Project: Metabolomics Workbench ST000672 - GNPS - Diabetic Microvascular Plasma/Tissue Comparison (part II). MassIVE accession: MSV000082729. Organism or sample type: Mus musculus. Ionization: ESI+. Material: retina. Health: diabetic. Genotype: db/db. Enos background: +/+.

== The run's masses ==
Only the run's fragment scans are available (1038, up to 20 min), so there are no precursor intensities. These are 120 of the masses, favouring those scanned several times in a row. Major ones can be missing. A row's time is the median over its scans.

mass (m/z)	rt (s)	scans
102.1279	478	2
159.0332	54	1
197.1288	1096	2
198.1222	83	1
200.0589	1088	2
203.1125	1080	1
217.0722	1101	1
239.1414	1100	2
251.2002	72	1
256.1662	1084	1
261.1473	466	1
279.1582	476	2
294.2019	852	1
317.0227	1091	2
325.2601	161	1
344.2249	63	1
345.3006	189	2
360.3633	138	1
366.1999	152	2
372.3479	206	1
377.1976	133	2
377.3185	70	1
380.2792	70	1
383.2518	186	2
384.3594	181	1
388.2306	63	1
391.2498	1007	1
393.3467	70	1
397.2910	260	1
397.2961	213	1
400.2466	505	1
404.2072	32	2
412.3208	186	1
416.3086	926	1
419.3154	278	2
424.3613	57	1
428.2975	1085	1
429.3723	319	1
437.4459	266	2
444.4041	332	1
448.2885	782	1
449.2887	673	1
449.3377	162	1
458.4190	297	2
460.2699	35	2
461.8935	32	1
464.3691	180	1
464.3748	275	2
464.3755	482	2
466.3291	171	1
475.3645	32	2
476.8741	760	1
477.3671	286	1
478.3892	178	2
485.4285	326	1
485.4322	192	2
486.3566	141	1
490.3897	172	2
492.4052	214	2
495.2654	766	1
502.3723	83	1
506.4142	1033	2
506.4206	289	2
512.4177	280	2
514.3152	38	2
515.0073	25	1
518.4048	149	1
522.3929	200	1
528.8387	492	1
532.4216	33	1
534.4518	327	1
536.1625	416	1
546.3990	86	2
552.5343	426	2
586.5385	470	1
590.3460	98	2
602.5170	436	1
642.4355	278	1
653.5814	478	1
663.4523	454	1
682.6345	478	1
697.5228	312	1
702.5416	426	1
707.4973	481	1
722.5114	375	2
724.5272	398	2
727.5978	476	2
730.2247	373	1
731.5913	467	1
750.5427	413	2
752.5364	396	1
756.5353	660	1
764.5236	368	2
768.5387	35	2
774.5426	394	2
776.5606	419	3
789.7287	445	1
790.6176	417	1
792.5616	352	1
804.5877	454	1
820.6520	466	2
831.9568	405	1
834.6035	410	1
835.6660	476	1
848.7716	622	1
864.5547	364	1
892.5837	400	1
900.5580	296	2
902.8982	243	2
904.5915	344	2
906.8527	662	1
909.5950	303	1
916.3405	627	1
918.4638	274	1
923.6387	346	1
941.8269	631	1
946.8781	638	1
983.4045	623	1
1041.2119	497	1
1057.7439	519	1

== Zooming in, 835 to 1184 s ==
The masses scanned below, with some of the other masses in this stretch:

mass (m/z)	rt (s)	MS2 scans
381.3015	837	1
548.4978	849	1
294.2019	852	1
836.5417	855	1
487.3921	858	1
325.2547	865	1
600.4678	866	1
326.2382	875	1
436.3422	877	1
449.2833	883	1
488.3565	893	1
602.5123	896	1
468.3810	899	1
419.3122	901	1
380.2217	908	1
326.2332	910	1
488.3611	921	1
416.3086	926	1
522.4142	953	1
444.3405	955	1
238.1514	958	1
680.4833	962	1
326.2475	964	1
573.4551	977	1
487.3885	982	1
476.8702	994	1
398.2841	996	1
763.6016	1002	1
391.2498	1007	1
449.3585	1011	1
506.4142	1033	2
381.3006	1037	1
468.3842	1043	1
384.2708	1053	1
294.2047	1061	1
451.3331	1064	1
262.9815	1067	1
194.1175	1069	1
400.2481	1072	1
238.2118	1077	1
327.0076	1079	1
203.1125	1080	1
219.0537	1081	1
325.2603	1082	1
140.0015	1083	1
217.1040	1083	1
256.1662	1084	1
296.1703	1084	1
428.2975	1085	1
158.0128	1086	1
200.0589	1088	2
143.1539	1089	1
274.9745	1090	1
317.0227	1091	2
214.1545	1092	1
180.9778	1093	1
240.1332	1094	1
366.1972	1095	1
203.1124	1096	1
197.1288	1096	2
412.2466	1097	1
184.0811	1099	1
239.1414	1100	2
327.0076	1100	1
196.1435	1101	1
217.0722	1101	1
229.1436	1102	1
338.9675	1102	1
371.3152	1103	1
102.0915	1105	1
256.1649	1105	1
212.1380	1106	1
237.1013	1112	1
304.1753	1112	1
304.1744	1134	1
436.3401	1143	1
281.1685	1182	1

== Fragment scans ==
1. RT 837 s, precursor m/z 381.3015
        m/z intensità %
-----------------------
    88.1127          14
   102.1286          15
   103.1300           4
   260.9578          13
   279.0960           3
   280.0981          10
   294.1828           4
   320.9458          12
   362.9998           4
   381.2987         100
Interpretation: By mass alone: 102.1286 C6H16N+, 88.1127 C5H14N+.

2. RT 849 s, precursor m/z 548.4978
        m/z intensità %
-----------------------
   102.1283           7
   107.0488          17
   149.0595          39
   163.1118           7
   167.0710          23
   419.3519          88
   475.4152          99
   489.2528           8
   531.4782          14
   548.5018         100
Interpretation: By mass alone: 102.1283 C6H16N+.

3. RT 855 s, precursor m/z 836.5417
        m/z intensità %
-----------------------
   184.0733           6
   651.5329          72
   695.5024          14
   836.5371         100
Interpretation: [M+H]+ of PS 40:6, C46H78NO10P (rule-based lipid annotation).
Assigned peaks:
695.5024: C40H72O7P+
836.5371: C46H79NO10P+ (precursor)

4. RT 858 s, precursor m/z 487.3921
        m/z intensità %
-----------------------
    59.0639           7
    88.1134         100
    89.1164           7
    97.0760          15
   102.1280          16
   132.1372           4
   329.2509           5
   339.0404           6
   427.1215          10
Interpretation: Tentative formulas, best first: C27H55N2O3S+, score 0.18; C30H51N2O3+, score 0.11. By mass alone: 102.1280 C6H16N+, 88.1134 C5H14N+.

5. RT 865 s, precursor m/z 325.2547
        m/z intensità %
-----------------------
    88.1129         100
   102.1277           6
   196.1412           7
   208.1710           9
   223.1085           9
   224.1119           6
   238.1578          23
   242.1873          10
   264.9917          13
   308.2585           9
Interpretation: By mass alone: 102.1277 C6H16N+, 88.1129 C5H14N+.

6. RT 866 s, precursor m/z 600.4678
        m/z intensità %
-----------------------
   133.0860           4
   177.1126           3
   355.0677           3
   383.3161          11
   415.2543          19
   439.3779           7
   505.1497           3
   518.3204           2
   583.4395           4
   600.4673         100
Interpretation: [M+NH4]+ of C30H62O10; probably Polidocanol, CCCCCCCCCCCCOCCOCCOCCOCCOCCOCCOCCOCCOCCO or a near isomer.
Assigned peaks:
133.0860: C6H13O3+
177.1126: C8H17O4+
415.2543: C18H39O10+
439.3779: C27H51O4+
583.4395: C30H63O10+ (loss of NH3)
600.4673: C30H66NO10+ (precursor)
Ranked candidates for C30H62O10 [M+NH4]+:
Polidocanol, CCCCCCCCCCCCOCCOCCOCCOCCOCCOCCOCCOCCOCCO, p=0.30
CCCCCCCCCCC(C)OCCOCCOCCOCCOCCOCCOCCOCCOCCO (in silico), p=0.04
other, p=0.66

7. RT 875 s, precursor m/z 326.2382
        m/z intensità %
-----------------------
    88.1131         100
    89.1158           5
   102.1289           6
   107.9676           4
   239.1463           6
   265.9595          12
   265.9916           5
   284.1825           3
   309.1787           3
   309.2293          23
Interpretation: By mass alone: 102.1289 C6H16N+, 88.1131 C5H14N+.

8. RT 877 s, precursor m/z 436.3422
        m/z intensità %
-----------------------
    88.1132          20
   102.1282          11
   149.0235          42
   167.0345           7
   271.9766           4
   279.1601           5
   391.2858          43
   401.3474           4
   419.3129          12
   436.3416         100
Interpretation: The ion is C26H46NO4+. This scan alone may not settle the call.
Assigned peaks:
149.0235: C8H5O3+
167.0345: C8H7O4+
279.1601: C16H23O4+
391.2858: C24H39O4+ (loss of C2H7N)
419.3129: C26H43O4+ (loss of NH3)
436.3416: C26H46NO4+ (precursor)

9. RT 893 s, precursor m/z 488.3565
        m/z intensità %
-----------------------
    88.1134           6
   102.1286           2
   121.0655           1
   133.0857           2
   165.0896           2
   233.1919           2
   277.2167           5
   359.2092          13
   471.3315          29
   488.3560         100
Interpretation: The ion is C26H50NO7+.
Assigned peaks:
121.0655: C8H9O+
165.0896: C10H13O2+
233.1919: C16H25O+
359.2092: C18H31O7+
471.3315: C26H47O7+ (loss of NH3)
488.3560: C26H50NO7+ (precursor)

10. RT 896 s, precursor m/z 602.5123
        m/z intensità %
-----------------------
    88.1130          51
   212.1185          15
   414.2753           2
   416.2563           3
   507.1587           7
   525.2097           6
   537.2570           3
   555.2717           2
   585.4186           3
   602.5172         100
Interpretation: Tentative formulas, best first: C38H68NO4+, score 0.15. By mass alone: 88.1130 C5H14N+.

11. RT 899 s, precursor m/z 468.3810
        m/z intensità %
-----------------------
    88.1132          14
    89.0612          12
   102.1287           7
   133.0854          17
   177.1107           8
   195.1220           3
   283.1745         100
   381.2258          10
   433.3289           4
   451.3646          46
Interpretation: By mass alone: 102.1287 C6H16N+, 89.0612 C4H9O2+, 88.1132 C5H14N+.

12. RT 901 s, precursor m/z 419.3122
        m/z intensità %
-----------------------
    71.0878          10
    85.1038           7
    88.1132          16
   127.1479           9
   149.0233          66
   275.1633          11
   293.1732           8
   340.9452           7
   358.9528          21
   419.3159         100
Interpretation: C26H43O4+; most likely C26H42O4 as [M+H]+. No structure assigned.
Assigned peaks:
127.1479: C9H19+
149.0233: C8H5O3+
275.1633: C17H23O3+
293.1732: C17H25O4+
419.3159: C26H43O4+ (precursor)

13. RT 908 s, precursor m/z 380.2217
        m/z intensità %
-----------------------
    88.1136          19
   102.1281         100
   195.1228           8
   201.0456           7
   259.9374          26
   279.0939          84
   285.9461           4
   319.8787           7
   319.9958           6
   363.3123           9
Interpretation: By mass alone: 102.1281 C6H16N+, 88.1136 C5H14N+.

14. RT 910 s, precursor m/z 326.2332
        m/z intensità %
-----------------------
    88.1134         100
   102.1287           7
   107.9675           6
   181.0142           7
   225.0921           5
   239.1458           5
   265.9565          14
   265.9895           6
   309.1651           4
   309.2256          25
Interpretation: Tentative formulas, best first: C18H32NO4+, score 0.22. By mass alone: 102.1287 C6H16N+, 88.1134 C5H14N+.

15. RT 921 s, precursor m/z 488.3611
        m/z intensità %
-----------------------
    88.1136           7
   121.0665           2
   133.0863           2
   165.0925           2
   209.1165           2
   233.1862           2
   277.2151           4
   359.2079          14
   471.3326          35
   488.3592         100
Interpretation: The ion is C26H50NO7+. Class: Benzene and substituted derivatives.
Assigned peaks:
165.0925: C10H13O2+
209.1165: C12H17O3+
359.2079: C18H31O7+
471.3326: C26H47O7+ (loss of NH3)
488.3592: C26H50NO7+ (precursor)

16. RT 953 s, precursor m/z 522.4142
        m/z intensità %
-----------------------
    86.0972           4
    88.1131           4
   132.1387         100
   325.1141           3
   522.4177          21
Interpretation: Tentative formulas, best first: C31H56NO5+, score 0.71. Under C31H56NO5+: assigned product ions: 132.1387 C7H18NO+, 88.1131 C5H14N+.

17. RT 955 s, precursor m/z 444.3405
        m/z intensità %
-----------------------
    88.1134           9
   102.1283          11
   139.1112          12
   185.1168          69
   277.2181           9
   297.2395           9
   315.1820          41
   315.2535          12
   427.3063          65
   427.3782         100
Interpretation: By mass alone: 102.1283 C6H16N+, 88.1134 C5H14N+.

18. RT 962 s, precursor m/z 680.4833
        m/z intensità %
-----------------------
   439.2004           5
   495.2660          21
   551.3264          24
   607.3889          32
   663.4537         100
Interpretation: [M+NH4]+ of C42H63O4P; probably Tris(2,4-di-tert-butylphenyl)phosphate, CC(C)(C)c1ccc(OP(=O)(Oc2ccc(C(C)(C)C)cc2C(C)(C)C)Oc2ccc(C(C)(C)C)cc2C(C)(C)C)c(C(C)(C)C)c1 or a near isomer.
Assigned peaks:
439.2004: C26H32O4P+
495.2660: C30H40O4P+
551.3264: C34H48O4P+
607.3889: C38H56O4P+ (loss of C4H11N)
663.4537: C42H64O4P+ (loss of NH3)
Ranked candidates for C42H63O4P [M+NH4]+:
Tris(2,4-di-tert-butylphenyl)phosphate, CC(C)(C)c1ccc(OP(=O)(Oc2ccc(C(C)(C)C)cc2C(C)(C)C)Oc2ccc(C(C)(C)C)cc2C(C)(C)C)c(C(C)(C)C)c1, p=0.36
other, p=0.64

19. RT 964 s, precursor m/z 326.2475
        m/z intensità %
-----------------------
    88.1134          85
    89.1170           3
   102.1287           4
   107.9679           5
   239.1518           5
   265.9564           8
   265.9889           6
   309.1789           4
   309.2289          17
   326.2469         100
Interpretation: Tentative formulas, best first: C22H32NO+, score 0.37. By mass alone: 102.1287 C6H16N+, 88.1134 C5H14N+.

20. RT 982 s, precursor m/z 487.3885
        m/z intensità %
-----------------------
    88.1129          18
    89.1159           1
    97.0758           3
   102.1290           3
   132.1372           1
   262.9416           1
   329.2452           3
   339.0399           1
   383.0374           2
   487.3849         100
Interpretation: Tentative formulas, best first: C30H51N2O3+, score 0.43. By mass alone: 102.1290 C6H16N+, 88.1129 C5H14N+.

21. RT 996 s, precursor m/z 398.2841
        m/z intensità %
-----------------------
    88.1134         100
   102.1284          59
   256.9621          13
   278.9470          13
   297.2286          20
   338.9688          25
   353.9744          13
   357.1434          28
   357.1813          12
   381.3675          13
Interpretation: By mass alone: 102.1284 C6H16N+, 88.1134 C5H14N+.

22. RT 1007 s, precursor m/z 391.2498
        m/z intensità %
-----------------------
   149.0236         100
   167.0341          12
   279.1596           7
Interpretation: Tentative formulas, best first: C23H35O5+, score 0.24.

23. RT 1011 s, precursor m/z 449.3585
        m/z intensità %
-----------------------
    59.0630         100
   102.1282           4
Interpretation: Best ion formula, uncertain: C26H50NaO4+. Another ion of the same compound would help confirm this.

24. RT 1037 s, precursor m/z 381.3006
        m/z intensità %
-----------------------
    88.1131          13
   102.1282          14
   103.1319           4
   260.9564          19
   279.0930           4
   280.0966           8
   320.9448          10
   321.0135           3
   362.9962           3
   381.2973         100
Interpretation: By mass alone: 102.1282 C6H16N+, 88.1131 C5H14N+.

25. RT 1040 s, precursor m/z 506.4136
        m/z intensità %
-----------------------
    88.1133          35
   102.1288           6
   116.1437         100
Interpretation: By mass alone: 116.1437 C7H18N+, 102.1288 C6H16N+, 88.1133 C5H14N+.

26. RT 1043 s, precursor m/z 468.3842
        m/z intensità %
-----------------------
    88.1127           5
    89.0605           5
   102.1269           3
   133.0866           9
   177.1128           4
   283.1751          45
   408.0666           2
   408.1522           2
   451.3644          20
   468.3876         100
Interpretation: By mass alone: 102.1269 C6H16N+, 89.0605 C4H9O2+, 88.1127 C5H14N+.

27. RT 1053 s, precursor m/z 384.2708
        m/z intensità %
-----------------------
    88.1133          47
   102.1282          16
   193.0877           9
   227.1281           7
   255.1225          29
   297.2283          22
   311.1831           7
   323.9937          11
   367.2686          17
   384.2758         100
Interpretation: Tentative formulas, best first: C21H38NO5+, score 0.22. By mass alone: 102.1282 C6H16N+, 88.1133 C5H14N+.

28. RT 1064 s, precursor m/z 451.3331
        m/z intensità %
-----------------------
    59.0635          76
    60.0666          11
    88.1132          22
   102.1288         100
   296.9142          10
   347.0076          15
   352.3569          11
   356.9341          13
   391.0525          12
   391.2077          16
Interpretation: By mass alone: 102.1288 C6H16N+, 88.1132 C5H14N+.

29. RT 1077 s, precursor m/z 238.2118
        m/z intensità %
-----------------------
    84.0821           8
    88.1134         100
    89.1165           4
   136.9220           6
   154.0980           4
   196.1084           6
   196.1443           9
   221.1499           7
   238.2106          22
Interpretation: By mass alone: 88.1134 C5H14N+.

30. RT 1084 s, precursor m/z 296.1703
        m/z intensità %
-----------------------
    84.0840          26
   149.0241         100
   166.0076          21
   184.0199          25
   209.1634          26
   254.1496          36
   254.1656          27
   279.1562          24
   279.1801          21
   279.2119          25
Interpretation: No confident match or formula.

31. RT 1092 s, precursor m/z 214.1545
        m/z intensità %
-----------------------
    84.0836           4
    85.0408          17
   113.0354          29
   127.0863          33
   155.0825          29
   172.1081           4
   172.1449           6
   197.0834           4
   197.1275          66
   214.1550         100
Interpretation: Best ion formula, uncertain: C10H20N3O2+.
Assigned peaks:
85.0408: C3H5N2O+
113.0354: C4H5N2O2+
127.0863: C6H11N2O+ (loss of C4H9NO)
155.0825: C7H11N2O2+ (loss of C3H9N)
172.1081: C7H14N3O2+ (loss of C3H6)
172.1449: C8H18N3O+ (loss of C2H2O)
197.1275: C10H17N2O2+ (loss of NH3)
214.1550: C10H20N3O2+ (precursor)

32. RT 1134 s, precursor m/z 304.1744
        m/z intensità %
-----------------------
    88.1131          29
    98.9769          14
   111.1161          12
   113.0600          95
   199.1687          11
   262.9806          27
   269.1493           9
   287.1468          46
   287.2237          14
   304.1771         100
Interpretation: The ion is C14H26NO6+.
Assigned peaks:
111.1161: C8H15+
113.0600: C6H9O2+
199.1687: C12H23O2+
287.1468: C14H23O6+ (loss of NH3)
304.1771: C14H26NO6+ (precursor)

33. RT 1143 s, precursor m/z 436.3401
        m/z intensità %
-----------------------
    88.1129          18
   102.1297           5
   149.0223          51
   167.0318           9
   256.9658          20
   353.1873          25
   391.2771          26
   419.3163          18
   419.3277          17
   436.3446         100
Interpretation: Precursor loses NH3 to 419.3163. By mass alone: 88.1129 C5H14N+.

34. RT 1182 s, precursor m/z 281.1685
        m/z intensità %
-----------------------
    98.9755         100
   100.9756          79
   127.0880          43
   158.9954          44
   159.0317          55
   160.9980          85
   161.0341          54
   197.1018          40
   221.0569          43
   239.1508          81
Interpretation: By mass alone: 127.0880 C6H11N2O+.

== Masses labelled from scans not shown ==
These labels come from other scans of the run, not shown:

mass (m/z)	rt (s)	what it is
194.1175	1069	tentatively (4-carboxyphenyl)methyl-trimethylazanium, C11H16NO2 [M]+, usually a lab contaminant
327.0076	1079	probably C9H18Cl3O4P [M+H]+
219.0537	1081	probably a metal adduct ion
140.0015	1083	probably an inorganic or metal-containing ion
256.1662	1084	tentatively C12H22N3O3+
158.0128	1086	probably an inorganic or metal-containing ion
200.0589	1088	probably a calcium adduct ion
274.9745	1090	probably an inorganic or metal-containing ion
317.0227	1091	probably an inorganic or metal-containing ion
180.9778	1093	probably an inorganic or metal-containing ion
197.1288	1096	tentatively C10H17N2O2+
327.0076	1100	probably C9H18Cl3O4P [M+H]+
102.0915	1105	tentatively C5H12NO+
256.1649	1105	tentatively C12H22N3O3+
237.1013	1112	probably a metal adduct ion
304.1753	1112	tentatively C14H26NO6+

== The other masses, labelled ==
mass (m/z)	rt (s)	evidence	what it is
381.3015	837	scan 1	not assigned
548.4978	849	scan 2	not assigned
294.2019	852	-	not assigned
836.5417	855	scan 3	PS 40:6, C46H78NO10P [M+H]+
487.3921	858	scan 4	not assigned
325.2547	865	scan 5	not assigned
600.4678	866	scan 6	likely Polidocanol or an isomer, C30H62O10 [M+NH4]+, usually a lab contaminant
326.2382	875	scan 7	not assigned
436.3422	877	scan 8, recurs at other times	probably C26H46NO4+ (perhaps background, or a peak's tail)
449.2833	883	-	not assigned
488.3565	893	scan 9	C26H50NO7+
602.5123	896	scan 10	not assigned
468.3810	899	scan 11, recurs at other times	not assigned (perhaps background, or a peak's tail)
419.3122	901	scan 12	probably C26H42O4 [M+H]+
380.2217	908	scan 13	not assigned
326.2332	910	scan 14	not assigned
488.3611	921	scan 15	C26H50NO7+
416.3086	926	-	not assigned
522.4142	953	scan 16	not assigned
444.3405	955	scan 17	not assigned
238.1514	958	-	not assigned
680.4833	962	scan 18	likely Tris(2,4-di-tert-butylphenyl)phosphate or an isomer, C42H63O4P [M+NH4]+, usually a lab contaminant
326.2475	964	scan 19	not assigned
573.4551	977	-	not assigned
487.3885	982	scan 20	not assigned
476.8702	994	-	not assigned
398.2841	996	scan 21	not assigned
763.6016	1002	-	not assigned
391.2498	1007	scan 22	not assigned
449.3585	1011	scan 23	tentatively C26H50NaO4+
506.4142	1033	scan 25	not assigned
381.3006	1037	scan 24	not assigned
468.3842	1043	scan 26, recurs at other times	not assigned (perhaps background, or a peak's tail)
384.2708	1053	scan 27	not assigned
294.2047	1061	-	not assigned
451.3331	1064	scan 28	not assigned
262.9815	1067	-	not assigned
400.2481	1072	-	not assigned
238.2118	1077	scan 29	not assigned
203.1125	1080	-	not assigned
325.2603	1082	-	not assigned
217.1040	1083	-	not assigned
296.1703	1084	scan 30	not assigned
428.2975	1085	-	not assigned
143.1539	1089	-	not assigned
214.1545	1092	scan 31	tentatively C10H20N3O2+
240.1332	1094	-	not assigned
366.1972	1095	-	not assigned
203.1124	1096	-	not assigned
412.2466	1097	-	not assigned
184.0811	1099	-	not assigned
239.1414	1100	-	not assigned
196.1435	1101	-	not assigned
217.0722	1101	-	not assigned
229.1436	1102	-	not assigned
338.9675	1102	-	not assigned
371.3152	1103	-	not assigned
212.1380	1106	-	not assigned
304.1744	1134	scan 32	C14H26NO6+
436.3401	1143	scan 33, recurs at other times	not assigned (perhaps background, or a peak's tail)
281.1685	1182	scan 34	not assigned